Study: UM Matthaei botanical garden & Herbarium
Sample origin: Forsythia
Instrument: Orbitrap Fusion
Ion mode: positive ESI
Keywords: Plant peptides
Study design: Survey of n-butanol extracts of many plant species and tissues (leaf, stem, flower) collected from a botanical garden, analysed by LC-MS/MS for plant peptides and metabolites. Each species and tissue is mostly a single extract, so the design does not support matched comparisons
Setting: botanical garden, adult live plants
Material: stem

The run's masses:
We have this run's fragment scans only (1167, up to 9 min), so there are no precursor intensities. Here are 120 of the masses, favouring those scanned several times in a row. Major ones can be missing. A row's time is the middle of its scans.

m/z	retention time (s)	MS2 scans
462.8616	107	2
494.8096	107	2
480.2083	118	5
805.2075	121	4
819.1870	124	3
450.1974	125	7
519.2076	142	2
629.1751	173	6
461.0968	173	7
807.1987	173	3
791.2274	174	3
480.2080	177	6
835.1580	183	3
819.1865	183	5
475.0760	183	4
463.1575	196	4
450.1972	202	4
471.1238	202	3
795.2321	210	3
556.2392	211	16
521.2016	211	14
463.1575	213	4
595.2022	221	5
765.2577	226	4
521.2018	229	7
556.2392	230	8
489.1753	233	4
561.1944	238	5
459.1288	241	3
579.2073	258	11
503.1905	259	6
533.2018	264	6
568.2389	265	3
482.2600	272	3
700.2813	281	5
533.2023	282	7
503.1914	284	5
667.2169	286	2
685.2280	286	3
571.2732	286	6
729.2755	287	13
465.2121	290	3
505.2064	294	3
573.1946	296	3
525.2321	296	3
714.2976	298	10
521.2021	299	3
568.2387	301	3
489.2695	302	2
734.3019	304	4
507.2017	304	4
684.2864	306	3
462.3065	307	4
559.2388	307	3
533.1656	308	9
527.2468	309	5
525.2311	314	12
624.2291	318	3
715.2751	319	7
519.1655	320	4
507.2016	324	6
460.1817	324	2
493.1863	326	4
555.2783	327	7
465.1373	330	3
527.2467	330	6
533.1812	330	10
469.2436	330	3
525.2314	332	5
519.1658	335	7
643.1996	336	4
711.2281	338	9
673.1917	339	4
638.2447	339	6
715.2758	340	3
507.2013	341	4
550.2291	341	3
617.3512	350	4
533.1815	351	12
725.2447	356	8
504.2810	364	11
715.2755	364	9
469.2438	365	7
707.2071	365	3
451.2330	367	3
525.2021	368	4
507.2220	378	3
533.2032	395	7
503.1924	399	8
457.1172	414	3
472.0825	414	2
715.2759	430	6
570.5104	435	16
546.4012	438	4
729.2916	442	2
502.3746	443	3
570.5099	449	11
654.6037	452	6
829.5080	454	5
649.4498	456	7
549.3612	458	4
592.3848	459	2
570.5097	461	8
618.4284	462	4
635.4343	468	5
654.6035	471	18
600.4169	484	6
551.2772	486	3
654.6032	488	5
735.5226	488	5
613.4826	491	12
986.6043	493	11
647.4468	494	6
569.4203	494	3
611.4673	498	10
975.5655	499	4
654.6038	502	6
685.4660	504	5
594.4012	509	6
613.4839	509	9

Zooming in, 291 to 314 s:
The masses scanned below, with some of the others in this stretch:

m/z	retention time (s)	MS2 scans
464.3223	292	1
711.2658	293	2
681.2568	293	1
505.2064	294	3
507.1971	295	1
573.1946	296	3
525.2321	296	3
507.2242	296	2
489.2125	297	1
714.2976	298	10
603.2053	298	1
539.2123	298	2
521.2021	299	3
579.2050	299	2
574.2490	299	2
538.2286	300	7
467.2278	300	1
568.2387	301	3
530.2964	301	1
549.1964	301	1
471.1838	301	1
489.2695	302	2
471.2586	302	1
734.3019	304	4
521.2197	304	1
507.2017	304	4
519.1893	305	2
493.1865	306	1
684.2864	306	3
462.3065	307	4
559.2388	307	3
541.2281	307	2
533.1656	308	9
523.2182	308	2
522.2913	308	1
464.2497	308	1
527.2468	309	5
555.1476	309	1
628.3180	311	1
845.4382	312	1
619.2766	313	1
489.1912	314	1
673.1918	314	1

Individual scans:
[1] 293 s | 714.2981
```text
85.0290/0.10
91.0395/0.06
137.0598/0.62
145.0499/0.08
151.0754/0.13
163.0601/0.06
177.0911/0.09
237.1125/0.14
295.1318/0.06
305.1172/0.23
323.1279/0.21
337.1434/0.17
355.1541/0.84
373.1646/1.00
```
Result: Ion C33H48NO16+, likely [M+NH4]+ of C33H44O16; structure open. Confidence 1.00. Likely class: Lignan glycosides.
Candidates for C33H44O16 [M+NH4]+, with the chance of each:
- 0.47 Arctigenin 4'-O-beta-gentiobioside, COc1ccc(CC2COC(=O)C2Cc2ccc(OC3OC(COC4OC(CO)C(O)C(O)C4O)C(O)C(O)C3O)c(OC)c2)cc1OC
- 0.53 none of these
Fragment ions:
- 373.1646 = C21H25O6+
- 355.1541 = C21H23O5+
- 337.1434 = C21H21O4+
- 323.1279 = C20H19O4+
- 305.1172 = C20H17O3+
- 295.1318 = C19H19O3+
- 237.1125 = C13H17O4+
- 177.0911 = C11H13O2+
- 163.0601 = C6H11O5+
- 151.0754 = C9H11O2+
- 145.0499 = C6H9O4+
- 137.0598 = C8H9O2+
- 91.0395 = C3H7O3+
- 85.0290 = C4H5O2+

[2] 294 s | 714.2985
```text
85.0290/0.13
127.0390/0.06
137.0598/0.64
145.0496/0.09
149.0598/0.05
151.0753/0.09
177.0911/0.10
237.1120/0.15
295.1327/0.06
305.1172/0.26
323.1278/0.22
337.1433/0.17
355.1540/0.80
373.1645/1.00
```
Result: Ion C33H48NO16+, likely [M+NH4]+ of C33H44O16; structure open. Confidence 1.00. Likely class: Lignan glycosides.
Candidates for C33H44O16 [M+NH4]+, with the chance of each:
- 0.47 Arctigenin 4'-O-beta-gentiobioside, COc1ccc(CC2COC(=O)C2Cc2ccc(OC3OC(COC4OC(CO)C(O)C(O)C4O)C(O)C(O)C3O)c(OC)c2)cc1OC
- 0.53 none of these
Fragment ions:
- 373.1645 = C21H25O6+
- 355.1540 = C21H23O5+
- 337.1433 = C21H21O4+
- 323.1278 = C20H19O4+
- 305.1172 = C20H17O3+
- 295.1327 = C19H19O3+
- 237.1120 = C13H17O4+
- 177.0911 = C11H13O2+
- 151.0753 = C9H11O2+
- 149.0598 = C9H9O2+
- 145.0496 = C6H9O4+
- 137.0598 = C8H9O2+
- 127.0390 = C6H7O3+
- 85.0290 = C4H5O2+

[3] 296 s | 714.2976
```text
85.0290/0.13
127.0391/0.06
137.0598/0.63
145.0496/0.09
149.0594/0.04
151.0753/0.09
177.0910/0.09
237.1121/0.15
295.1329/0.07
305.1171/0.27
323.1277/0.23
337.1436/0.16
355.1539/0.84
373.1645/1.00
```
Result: Ion C33H48NO16+, likely [M+NH4]+ of C33H44O16; structure open. Confidence 1.00. Likely class: Lignan glycosides.
Candidates for C33H44O16 [M+NH4]+, with the chance of each:
- 0.47 Arctigenin 4'-O-beta-gentiobioside, COc1ccc(CC2COC(=O)C2Cc2ccc(OC3OC(COC4OC(CO)C(O)C(O)C4O)C(O)C(O)C3O)c(OC)c2)cc1OC
- 0.53 none of these
Fragment ions:
- 373.1645 = C21H25O6+
- 355.1539 = C21H23O5+
- 337.1436 = C21H21O4+
- 323.1277 = C20H19O4+
- 305.1171 = C20H17O3+
- 295.1329 = C19H19O3+
- 237.1121 = C13H17O4+
- 177.0910 = C11H13O2+
- 151.0753 = C9H11O2+
- 149.0594 = C9H9O2+
- 145.0496 = C6H9O4+
- 137.0598 = C8H9O2+
- 127.0391 = C6H7O3+
- 85.0290 = C4H5O2+

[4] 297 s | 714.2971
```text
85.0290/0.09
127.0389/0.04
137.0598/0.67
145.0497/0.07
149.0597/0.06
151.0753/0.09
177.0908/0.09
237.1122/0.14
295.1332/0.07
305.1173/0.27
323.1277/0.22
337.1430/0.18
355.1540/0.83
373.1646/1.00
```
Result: Ion C33H48NO16+, likely [M+NH4]+ of C33H44O16; structure open. Confidence 1.00. Likely class: Lignan glycosides.
Candidates for C33H44O16 [M+NH4]+, with the chance of each:
- 0.47 Arctigenin 4'-O-beta-gentiobioside, COc1ccc(CC2COC(=O)C2Cc2ccc(OC3OC(COC4OC(CO)C(O)C(O)C4O)C(O)C(O)C3O)c(OC)c2)cc1OC
- 0.53 none of these
Fragment ions:
- 373.1646 = C21H25O6+
- 355.1540 = C21H23O5+
- 337.1430 = C21H21O4+
- 323.1277 = C20H19O4+
- 305.1173 = C20H17O3+
- 295.1332 = C19H19O3+
- 237.1122 = C13H17O4+
- 177.0908 = C11H13O2+
- 151.0753 = C9H11O2+
- 149.0597 = C9H9O2+
- 145.0497 = C6H9O4+
- 137.0598 = C8H9O2+
- 127.0389 = C6H7O3+
- 85.0290 = C4H5O2+

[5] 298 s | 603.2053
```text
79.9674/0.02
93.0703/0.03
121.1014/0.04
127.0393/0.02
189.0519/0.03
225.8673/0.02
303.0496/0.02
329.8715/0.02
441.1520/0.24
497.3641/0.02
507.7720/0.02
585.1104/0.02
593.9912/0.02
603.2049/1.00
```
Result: Ion formula C28H36NaO13+; adduct and structure open. Confidence 0.93.
Fragment ions:
- 603.2049 = C28H36NaO13+ (precursor)
- 441.1520 = C22H26NaO8+
- 303.0496 = C15H11O7+
- 189.0519 = C9H10NaO3+
- 127.0393 = C6H7O3+
- 121.1014 = C9H13+
- 93.0703 = C7H9+

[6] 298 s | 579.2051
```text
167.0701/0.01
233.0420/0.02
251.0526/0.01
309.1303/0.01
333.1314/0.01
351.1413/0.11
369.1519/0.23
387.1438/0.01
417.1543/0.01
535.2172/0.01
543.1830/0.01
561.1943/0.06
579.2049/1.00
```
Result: Ion C26H36NaO13+, likely [M+Na]+ of C26H36O13; structure open. Confidence 0.98.
Fragment ions:
- 579.2049 = C26H36NaO13+ (precursor)
- 561.1943 = C26H34NaO12+
- 369.1519 = C16H26NaO8+
- 351.1413 = C16H24NaO7+
- 309.1303 = C14H22NaO6+
- 251.0526 = C10H12NaO6+
- 233.0420 = C10H10NaO5+
- 167.0701 = C9H11O3+

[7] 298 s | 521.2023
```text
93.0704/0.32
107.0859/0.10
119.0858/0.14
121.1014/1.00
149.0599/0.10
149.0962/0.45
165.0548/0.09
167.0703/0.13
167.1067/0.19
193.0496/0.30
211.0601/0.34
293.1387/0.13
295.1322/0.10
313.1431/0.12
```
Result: Ion formula C26H33O11+; adduct and structure open. Confidence 1.00. Likely class: Saccharolipids.
Fragment ions:
- 313.1431 = C19H21O4+
- 295.1322 = C19H19O3+
- 293.1387 = C16H21O5+
- 211.0601 = C10H11O5+
- 193.0496 = C10H9O4+
- 167.1067 = C10H15O2+
- 167.0703 = C9H11O3+
- 165.0548 = C9H9O3+
- 149.0962 = C10H13O+
- 149.0599 = C9H9O2+
- 121.1014 = C9H13+
- 119.0858 = C9H11+
- 107.0859 = C8H11+
- 93.0704 = C7H9+

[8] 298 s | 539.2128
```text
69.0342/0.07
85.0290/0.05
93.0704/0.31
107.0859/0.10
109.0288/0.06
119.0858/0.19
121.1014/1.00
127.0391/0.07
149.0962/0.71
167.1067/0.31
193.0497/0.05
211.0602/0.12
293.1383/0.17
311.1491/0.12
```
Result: Level 3: related to the [M+H-H2O]+ ion of cypellocarpin A, CC(C)(O)C1CC=C(C(=O)OCC2OC(Oc3cc(C(=O)O)cc(O)c3O)C(O)C(O)C2O)CC1, with +C3H6O (+58.0419 Da). That gives C26H35O12+. The link is tentative.
Fragment ions:
- 311.1491 = C16H23O6+
- 293.1383 = C16H21O5+
- 211.0602 = C10H11O5+
- 167.1067 = C10H15O2+
- 149.0962 = C10H13O+
- 127.0391 = C6H7O3+
- 121.1014 = C9H13+
- 119.0858 = C9H11+
- 109.0288 = C6H5O2+
- 107.0859 = C8H11+
- 93.0704 = C7H9+
- 85.0290 = C4H5O2+

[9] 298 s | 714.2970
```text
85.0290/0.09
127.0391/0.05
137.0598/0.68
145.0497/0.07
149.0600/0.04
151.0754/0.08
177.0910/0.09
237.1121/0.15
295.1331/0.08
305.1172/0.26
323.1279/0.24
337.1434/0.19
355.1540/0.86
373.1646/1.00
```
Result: Ion C33H48NO16+, likely [M+NH4]+ of C33H44O16; structure open. Confidence 1.00. Likely class: Lignan glycosides.
Candidates for C33H44O16 [M+NH4]+, with the chance of each:
- 0.47 Arctigenin 4'-O-beta-gentiobioside, COc1ccc(CC2COC(=O)C2Cc2ccc(OC3OC(COC4OC(CO)C(O)C(O)C4O)C(O)C(O)C3O)c(OC)c2)cc1OC
- 0.53 none of these
Fragment ions:
- 373.1646 = C21H25O6+
- 355.1540 = C21H23O5+
- 337.1434 = C21H21O4+
- 323.1279 = C20H19O4+
- 305.1172 = C20H17O3+
- 295.1331 = C19H19O3+
- 237.1121 = C13H17O4+
- 177.0910 = C11H13O2+
- 151.0754 = C9H11O2+
- 149.0600 = C9H9O2+
- 145.0497 = C6H9O4+
- 137.0598 = C8H9O2+
- 127.0391 = C6H7O3+
- 85.0290 = C4H5O2+

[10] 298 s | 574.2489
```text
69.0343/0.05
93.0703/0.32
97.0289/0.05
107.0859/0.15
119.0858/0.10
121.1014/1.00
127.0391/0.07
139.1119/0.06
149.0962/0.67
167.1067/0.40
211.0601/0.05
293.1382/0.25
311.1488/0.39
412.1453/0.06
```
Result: Elutes with scan 6, and the two masses fit one molecule, C26H36O13, as [M+Na]+ there and [M+NH4]+ here. The ion is then C26H40NO13+.
Fragment ions:
- 311.1488 = C16H23O6+
- 293.1382 = C16H21O5+
- 211.0601 = C10H11O5+
- 167.1067 = C10H15O2+
- 149.0962 = C10H13O+
- 139.1119 = C9H15O+
- 127.0391 = C6H7O3+
- 121.1014 = C9H13+
- 119.0858 = C9H11+
- 107.0859 = C8H11+
- 97.0289 = C5H5O2+
- 93.0703 = C7H9+
- 69.0343 = C4H5O+

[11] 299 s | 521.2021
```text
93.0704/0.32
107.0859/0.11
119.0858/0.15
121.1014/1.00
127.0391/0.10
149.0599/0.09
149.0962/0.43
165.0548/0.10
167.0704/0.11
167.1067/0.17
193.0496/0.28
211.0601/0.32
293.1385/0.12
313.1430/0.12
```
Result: Ion formula C26H33O11+; adduct and structure open. Confidence 1.00. Likely class: Saccharolipids.
Fragment ions:
- 313.1430 = C19H21O4+
- 293.1385 = C16H21O5+
- 211.0601 = C10H11O5+
- 193.0496 = C10H9O4+
- 167.1067 = C10H15O2+
- 167.0704 = C9H11O3+
- 165.0548 = C9H9O3+
- 149.0962 = C10H13O+
- 149.0599 = C9H9O2+
- 127.0391 = C6H7O3+
- 121.1014 = C9H13+
- 119.0858 = C9H11+
- 107.0859 = C8H11+
- 93.0704 = C7H9+

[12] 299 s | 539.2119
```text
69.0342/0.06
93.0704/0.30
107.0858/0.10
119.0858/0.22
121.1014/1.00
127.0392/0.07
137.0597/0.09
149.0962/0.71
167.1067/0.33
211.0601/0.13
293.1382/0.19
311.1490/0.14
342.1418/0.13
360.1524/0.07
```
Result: Ion formula C26H35O12+; adduct and structure open. Confidence 1.00.
Fragment ions:
- 311.1490 = C16H23O6+
- 293.1382 = C16H21O5+
- 211.0601 = C10H11O5+
- 167.1067 = C10H15O2+
- 149.0962 = C10H13O+
- 137.0597 = C8H9O2+
- 127.0392 = C6H7O3+
- 121.1014 = C9H13+
- 119.0858 = C9H11+
- 107.0858 = C8H11+
- 93.0704 = C7H9+
- 69.0342 = C4H5O+

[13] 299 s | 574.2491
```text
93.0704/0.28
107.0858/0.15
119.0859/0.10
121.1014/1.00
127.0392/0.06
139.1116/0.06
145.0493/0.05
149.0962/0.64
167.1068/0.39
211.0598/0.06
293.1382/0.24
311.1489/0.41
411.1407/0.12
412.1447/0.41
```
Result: Comes out with scan 6, and together they fit one molecule, C26H36O13, as [M+Na]+ there and [M+NH4]+ here. That would make the ion C26H40NO13+.
Fragment ions:
- 412.1447 = C15H26NO12+
- 311.1489 = C16H23O6+
- 293.1382 = C16H21O5+
- 211.0598 = C10H11O5+
- 167.1068 = C10H15O2+
- 149.0962 = C10H13O+
- 145.0493 = C6H9O4+
- 139.1116 = C9H15O+
- 127.0392 = C6H7O3+
- 121.1014 = C9H13+
- 119.0859 = C9H11+
- 107.0858 = C8H11+
- 93.0704 = C7H9+

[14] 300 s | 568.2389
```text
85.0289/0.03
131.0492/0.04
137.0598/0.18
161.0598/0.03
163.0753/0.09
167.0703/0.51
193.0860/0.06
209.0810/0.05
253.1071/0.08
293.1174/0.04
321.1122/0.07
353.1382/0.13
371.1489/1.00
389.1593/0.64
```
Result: Level 3: related to the [M+NH4]+ ion of Styraxlignolide f, COc1ccc(CC2C(=O)OCC2Cc2ccc(OC3OC(CO)C(O)C(O)C3O)c(OC)c2)cc1OC, with +O (+15.9949 Da). Formula C27H34O12, [M+NH4]+. Most simply an extra oxygen (hydroxylated or oxidized form), position undetermined. The formula is firmer than the structure.
Fragment ions:
- 389.1593 = C21H25O7+
- 371.1489 = C21H23O6+
- 293.1174 = C19H17O3+
- 253.1071 = C13H17O5+
- 193.0860 = C11H13O3+
- 167.0703 = C9H11O3+
- 163.0753 = C10H11O2+
- 161.0598 = C10H9O2+
- 137.0598 = C8H9O2+
- 85.0289 = C4H5O2+

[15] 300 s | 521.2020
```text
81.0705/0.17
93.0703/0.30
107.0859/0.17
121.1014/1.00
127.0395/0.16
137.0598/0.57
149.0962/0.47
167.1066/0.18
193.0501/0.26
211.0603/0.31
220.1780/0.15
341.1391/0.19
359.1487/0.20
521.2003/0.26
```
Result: Ion formula C26H33O11+; adduct and structure open. Confidence 1.00. Likely class: Saccharolipids.
Fragment ions:
- 521.2003 = C26H33O11+ (precursor)
- 359.1487 = C20H23O6+
- 341.1391 = C20H21O5+
- 211.0603 = C10H11O5+
- 193.0501 = C10H9O4+
- 167.1066 = C10H15O2+
- 149.0962 = C10H13O+
- 137.0598 = C8H9O2+
- 127.0395 = C6H7O3+
- 121.1014 = C9H13+
- 107.0859 = C8H11+
- 93.0703 = C7H9+
- 81.0705 = C6H9+

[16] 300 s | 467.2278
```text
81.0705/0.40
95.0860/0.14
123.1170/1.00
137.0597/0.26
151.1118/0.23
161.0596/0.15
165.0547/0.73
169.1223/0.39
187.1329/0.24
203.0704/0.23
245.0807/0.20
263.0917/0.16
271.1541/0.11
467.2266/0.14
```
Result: Ion formula C24H35O9+; adduct and structure open. Confidence 0.99.
Fragment ions:
- 467.2266 = C24H35O9+ (precursor)
- 271.1541 = C14H23O5+
- 263.0917 = C14H15O5+
- 245.0807 = C14H13O4+
- 203.0704 = C12H11O3+
- 187.1329 = C10H19O3+
- 169.1223 = C10H17O2+
- 165.0547 = C9H9O3+
- 161.0596 = C10H9O2+
- 151.1118 = C10H15O+
- 137.0597 = C8H9O2+
- 123.1170 = C9H15+
- 95.0860 = C7H11+
- 81.0705 = C6H9+

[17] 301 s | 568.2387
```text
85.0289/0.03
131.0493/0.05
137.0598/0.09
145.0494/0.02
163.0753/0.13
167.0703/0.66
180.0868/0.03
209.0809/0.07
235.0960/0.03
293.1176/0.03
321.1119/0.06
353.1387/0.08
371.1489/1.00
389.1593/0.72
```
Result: Ion C27H38NO12+, likely [M+NH4]+ of C27H34O12; structure open. Confidence 1.00. Likely class: Lignan glycosides.
Fragment ions:
- 389.1593 = C21H25O7+
- 371.1489 = C21H23O6+
- 209.0809 = C11H13O4+
- 167.0703 = C9H11O3+
- 163.0753 = C10H11O2+
- 137.0598 = C8H9O2+
- 131.0493 = C9H7O+

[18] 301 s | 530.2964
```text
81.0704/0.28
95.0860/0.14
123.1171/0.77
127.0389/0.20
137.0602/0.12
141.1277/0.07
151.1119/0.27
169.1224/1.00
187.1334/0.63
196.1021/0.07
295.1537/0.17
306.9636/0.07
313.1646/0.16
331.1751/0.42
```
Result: Ion C26H44NO10+, likely [M+NH4]+ of C26H40O10; structure open. Confidence 0.98. Likely class: Saccharolipids.
Fragment ions:
- 331.1751 = C16H27O7+
- 313.1646 = C16H25O6+
- 295.1537 = C16H23O5+
- 187.1334 = C10H19O3+
- 169.1224 = C10H17O2+
- 151.1119 = C10H15O+
- 141.1277 = C9H17O+
- 137.0602 = C8H9O2+
- 127.0389 = C6H7O3+
- 123.1171 = C9H15+
- 95.0860 = C7H11+
- 81.0704 = C6H9+

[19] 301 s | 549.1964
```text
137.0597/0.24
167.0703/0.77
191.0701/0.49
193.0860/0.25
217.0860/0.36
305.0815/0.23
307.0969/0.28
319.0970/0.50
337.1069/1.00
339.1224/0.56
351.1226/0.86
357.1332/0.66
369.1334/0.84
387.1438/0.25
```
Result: [M+H]+ of C27H32O12; a weak lead is COc1cc(C2Oc3c(OC)cc(C=CC=O)cc3C2COC2OC(CO)C(O)C(O)C2O)cc(OC)c1O or something close to it. Confidence 0.51. Likely class: 2-arylbenzofuran flavonoids.
Candidates for C27H32O12 [M+H]+, with the chance of each:
- 0.29 COc1cc(C2Oc3c(OC)cc(C=CC=O)cc3C2COC2OC(CO)C(O)C(O)C2O)cc(OC)c1O
- 0.71 none of these
Fragment ions:
- 387.1438 = C21H23O7+
- 369.1334 = C21H21O6+
- 357.1332 = C20H21O6+
- 351.1226 = C21H19O5+
- 339.1224 = C20H19O5+
- 337.1069 = C20H17O5+
- 307.0969 = C19H15O4+
- 217.0860 = C13H13O3+
- 193.0860 = C11H13O3+
- 191.0701 = C11H11O3+
- 167.0703 = C9H11O3+
- 137.0597 = C8H9O2+

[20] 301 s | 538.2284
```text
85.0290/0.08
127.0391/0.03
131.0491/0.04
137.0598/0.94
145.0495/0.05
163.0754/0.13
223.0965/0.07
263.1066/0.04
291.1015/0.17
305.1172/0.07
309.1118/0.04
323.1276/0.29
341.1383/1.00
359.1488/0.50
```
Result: [M+NH4]+ of C26H32O11; a weak lead is Matairesinoside, COc1cc(CC2COC(=O)C2Cc2ccc(OC3OC(CO)C(O)C(O)C3O)c(OC)c2)ccc1O or something close to it. Confidence 0.53. Likely class: Lignan glycosides.
Fragment ions:
- 359.1488 = C20H23O6+
- 341.1383 = C20H21O5+
- 291.1015 = C19H15O3+
- 223.0965 = C12H15O4+
- 163.0754 = C10H11O2+
- 145.0495 = C6H9O4+
- 137.0598 = C8H9O2+
- 85.0290 = C4H5O2+

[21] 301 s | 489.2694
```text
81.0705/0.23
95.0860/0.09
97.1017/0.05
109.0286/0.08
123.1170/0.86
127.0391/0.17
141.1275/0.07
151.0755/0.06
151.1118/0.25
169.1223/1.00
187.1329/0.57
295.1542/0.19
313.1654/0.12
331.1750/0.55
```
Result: Ion formula C24H41O10+; adduct and structure open. Confidence 0.97.
Fragment ions:
- 331.1750 = C16H27O7+
- 313.1654 = C16H25O6+
- 295.1542 = C16H23O5+
- 187.1329 = C10H19O3+
- 169.1223 = C10H17O2+
- 151.1118 = C10H15O+
- 151.0755 = C9H11O2+
- 141.1275 = C9H17O+
- 127.0391 = C6H7O3+
- 123.1170 = C9H15+
- 109.0286 = C6H5O2+
- 97.1017 = C7H13+
- 95.0860 = C7H11+
- 81.0705 = C6H9+

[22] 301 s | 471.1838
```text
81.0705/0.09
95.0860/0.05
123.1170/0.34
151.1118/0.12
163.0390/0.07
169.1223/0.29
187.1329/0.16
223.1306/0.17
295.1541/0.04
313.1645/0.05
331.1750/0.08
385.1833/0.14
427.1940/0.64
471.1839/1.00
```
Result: Ion C20H32NaO11+, likely [M+Na]+ of C20H32O11; structure open. A better scan would help confirm this. Confidence 0.88.
Fragment ions:
- 471.1839 = C20H32NaO11+ (precursor)
- 427.1940 = C19H32NaO9+
- 385.1833 = C17H30NaO8+
- 331.1750 = C16H27O7+
- 313.1645 = C16H25O6+
- 295.1541 = C16H23O5+
- 223.1306 = C11H20NaO3+
- 187.1329 = C10H19O3+
- 169.1223 = C10H17O2+
- 163.0390 = C9H7O3+
- 151.1118 = C10H15O+
- 123.1170 = C9H15+
- 95.0860 = C7H11+
- 81.0705 = C6H9+

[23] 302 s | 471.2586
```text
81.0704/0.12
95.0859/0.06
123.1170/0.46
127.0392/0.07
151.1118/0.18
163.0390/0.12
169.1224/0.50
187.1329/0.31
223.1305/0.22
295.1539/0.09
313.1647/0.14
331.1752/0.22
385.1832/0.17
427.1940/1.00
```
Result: Tentative composition C24H39O9+. A better scan would help confirm this. Confidence 0.86.
Fragment ions:
- 331.1752 = C16H27O7+
- 313.1647 = C16H25O6+
- 295.1539 = C16H23O5+
- 187.1329 = C10H19O3+
- 169.1224 = C10H17O2+
- 163.0390 = C9H7O3+
- 151.1118 = C10H15O+
- 127.0392 = C6H7O3+
- 123.1170 = C9H15+
- 95.0859 = C7H11+
- 81.0704 = C6H9+

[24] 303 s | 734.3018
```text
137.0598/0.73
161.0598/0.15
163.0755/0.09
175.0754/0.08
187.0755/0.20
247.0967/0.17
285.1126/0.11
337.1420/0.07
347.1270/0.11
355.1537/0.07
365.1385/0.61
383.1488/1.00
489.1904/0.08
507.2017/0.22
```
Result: Ion C36H48NO15+, likely [M+NH4]+ of C36H44O15; structure open. Confidence 1.00. Likely class: Lignan glycosides.
Fragment ions:
- 507.2017 = C29H31O8+
- 383.1488 = C22H23O6+
- 365.1385 = C22H21O5+
- 355.1537 = C21H23O5+
- 347.1270 = C22H19O4+
- 337.1420 = C21H21O4+
- 285.1126 = C17H17O4+
- 247.0967 = C14H15O4+
- 187.0755 = C12H11O2+
- 175.0754 = C11H11O2+
- 163.0755 = C10H11O2+
- 161.0598 = C10H9O2+
- 137.0598 = C8H9O2+

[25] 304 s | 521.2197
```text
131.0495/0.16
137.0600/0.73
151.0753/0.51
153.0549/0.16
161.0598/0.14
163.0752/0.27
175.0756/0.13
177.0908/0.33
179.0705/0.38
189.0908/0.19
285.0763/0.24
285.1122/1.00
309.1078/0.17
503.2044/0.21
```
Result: Fragments with one fitting formula: 153.0549 C8H9O3+. No formula scored well. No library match.

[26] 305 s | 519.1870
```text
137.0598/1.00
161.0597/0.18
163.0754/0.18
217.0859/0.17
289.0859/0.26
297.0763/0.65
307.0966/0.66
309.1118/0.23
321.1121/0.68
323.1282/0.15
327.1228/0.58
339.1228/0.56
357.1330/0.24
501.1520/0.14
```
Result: Ion C26H31O11+, likely [M+H]+ of C26H30O11; structure open. A better scan would help confirm this. Confidence 0.84.
Fragment ions:
- 357.1330 = C20H21O6+
- 339.1228 = C20H19O5+
- 327.1228 = C19H19O5+
- 323.1282 = C20H19O4+
- 321.1121 = C20H17O4+
- 309.1118 = C19H17O4+
- 307.0966 = C19H15O4+
- 297.0763 = C17H13O5+
- 217.0859 = C13H13O3+
- 163.0754 = C10H11O2+
- 161.0597 = C10H9O2+
- 137.0598 = C8H9O2+

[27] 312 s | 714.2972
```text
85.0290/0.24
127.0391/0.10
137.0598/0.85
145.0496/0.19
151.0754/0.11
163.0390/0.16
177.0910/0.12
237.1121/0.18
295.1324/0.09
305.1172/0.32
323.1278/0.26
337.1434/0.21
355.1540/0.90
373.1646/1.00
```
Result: Ion C33H48NO16+, likely [M+NH4]+ of C33H44O16; structure open. Confidence 1.00. Likely class: Lignan glycosides.
Candidates for C33H44O16 [M+NH4]+, with the chance of each:
- 0.47 Arctigenin 4'-O-beta-gentiobioside, COc1ccc(CC2COC(=O)C2Cc2ccc(OC3OC(COC4OC(CO)C(O)C(O)C4O)C(O)C(O)C3O)c(OC)c2)cc1OC
- 0.53 none of these
Fragment ions:
- 373.1646 = C21H25O6+
- 355.1540 = C21H23O5+
- 337.1434 = C21H21O4+
- 323.1278 = C20H19O4+
- 305.1172 = C20H17O3+
- 295.1324 = C19H19O3+
- 237.1121 = C13H17O4+
- 177.0910 = C11H13O2+
- 163.0390 = C9H7O3+
- 151.0754 = C9H11O2+
- 145.0496 = C6H9O4+
- 137.0598 = C8H9O2+
- 127.0391 = C6H7O3+
- 85.0290 = C4H5O2+

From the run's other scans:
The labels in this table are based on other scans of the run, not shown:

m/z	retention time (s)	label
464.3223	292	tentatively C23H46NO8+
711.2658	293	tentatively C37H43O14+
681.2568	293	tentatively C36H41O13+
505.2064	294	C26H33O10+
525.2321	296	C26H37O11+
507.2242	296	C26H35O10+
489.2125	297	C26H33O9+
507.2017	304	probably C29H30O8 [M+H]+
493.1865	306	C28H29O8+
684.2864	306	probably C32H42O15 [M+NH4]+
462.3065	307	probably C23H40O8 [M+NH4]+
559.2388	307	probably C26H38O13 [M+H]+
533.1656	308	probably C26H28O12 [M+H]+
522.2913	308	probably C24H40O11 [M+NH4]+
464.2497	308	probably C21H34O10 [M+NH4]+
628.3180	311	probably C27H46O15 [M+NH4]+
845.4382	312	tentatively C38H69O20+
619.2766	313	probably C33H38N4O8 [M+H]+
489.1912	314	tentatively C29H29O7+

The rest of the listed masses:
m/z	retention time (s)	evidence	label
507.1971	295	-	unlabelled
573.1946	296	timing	probably [M+Na]+ of the molecule that gives 568.2387 (C27H34O12)
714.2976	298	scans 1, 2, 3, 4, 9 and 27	probably C33H44O16 [M+NH4]+
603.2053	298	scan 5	C28H36NaO13+
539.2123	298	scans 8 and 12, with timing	probably [M+H-H2O]+ of the molecule that gives 574.2490 (C26H36O13)
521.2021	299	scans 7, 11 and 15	C26H33O11+
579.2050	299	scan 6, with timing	probably [M+Na]+ of the molecule that gives 574.2490 (C26H36O13)
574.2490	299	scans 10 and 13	probably C26H36O13 [M+NH4]+
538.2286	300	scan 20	tentatively Matairesinoside or an isomer, C26H32O11 [M+NH4]+
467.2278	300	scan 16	C24H35O9+
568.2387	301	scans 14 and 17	probably C27H34O12 [M+NH4]+
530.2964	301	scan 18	probably C26H40O10 [M+NH4]+
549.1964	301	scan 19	tentatively COc1cc(C2Oc3c(OC)cc(C=CC=O)cc3C2COC2OC(CO)C(O)C(O)C2O)cc(OC)c1O or an isomer, C27H32O12 [M+H]+
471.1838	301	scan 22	probably C20H32O11 [M+Na]+
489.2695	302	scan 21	C24H41O10+
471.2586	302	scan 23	tentatively C24H39O9+
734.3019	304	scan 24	probably C36H44O15 [M+NH4]+
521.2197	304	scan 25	unlabelled
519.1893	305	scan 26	probably C26H30O11 [M+H]+
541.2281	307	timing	probably [M+H-H2O]+ of the molecule that gives 559.2388 (C26H38O13)
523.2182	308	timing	probably [M+H-2H2O]+ of the molecule that gives 559.2388 (C26H38O13)
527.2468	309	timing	probably [M+Na]+ of the molecule that gives 522.2913 (C24H40O11)
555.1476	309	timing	probably [M+Na]+ of the molecule that gives 533.1656 (C26H28O12)
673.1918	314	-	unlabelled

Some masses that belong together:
- At 299 s, 3 masses probably come from one molecule, C26H36O13: 574.2490 [M+NH4]+, 579.2050 [M+Na]+ and 539.2123 [M+H-H2O]+.
- At 301 s, 2 masses probably come from one molecule, C27H34O12: 568.2387 [M+NH4]+ and 573.1946 [M+Na]+.
- At 307 s, 3 masses probably come from one molecule, C26H38O13: 559.2388 [M+H]+, 541.2281 [M+H-H2O]+ and 523.2182 [M+H-2H2O]+.
- At 308 s, 2 masses probably come from one molecule, C26H28O12: 533.1656 [M+H]+ and 555.1476 [M+Na]+.
- At 308 s, 2 masses probably come from one molecule, C24H40O11: 522.2913 [M+NH4]+ and 527.2468 [M+Na]+.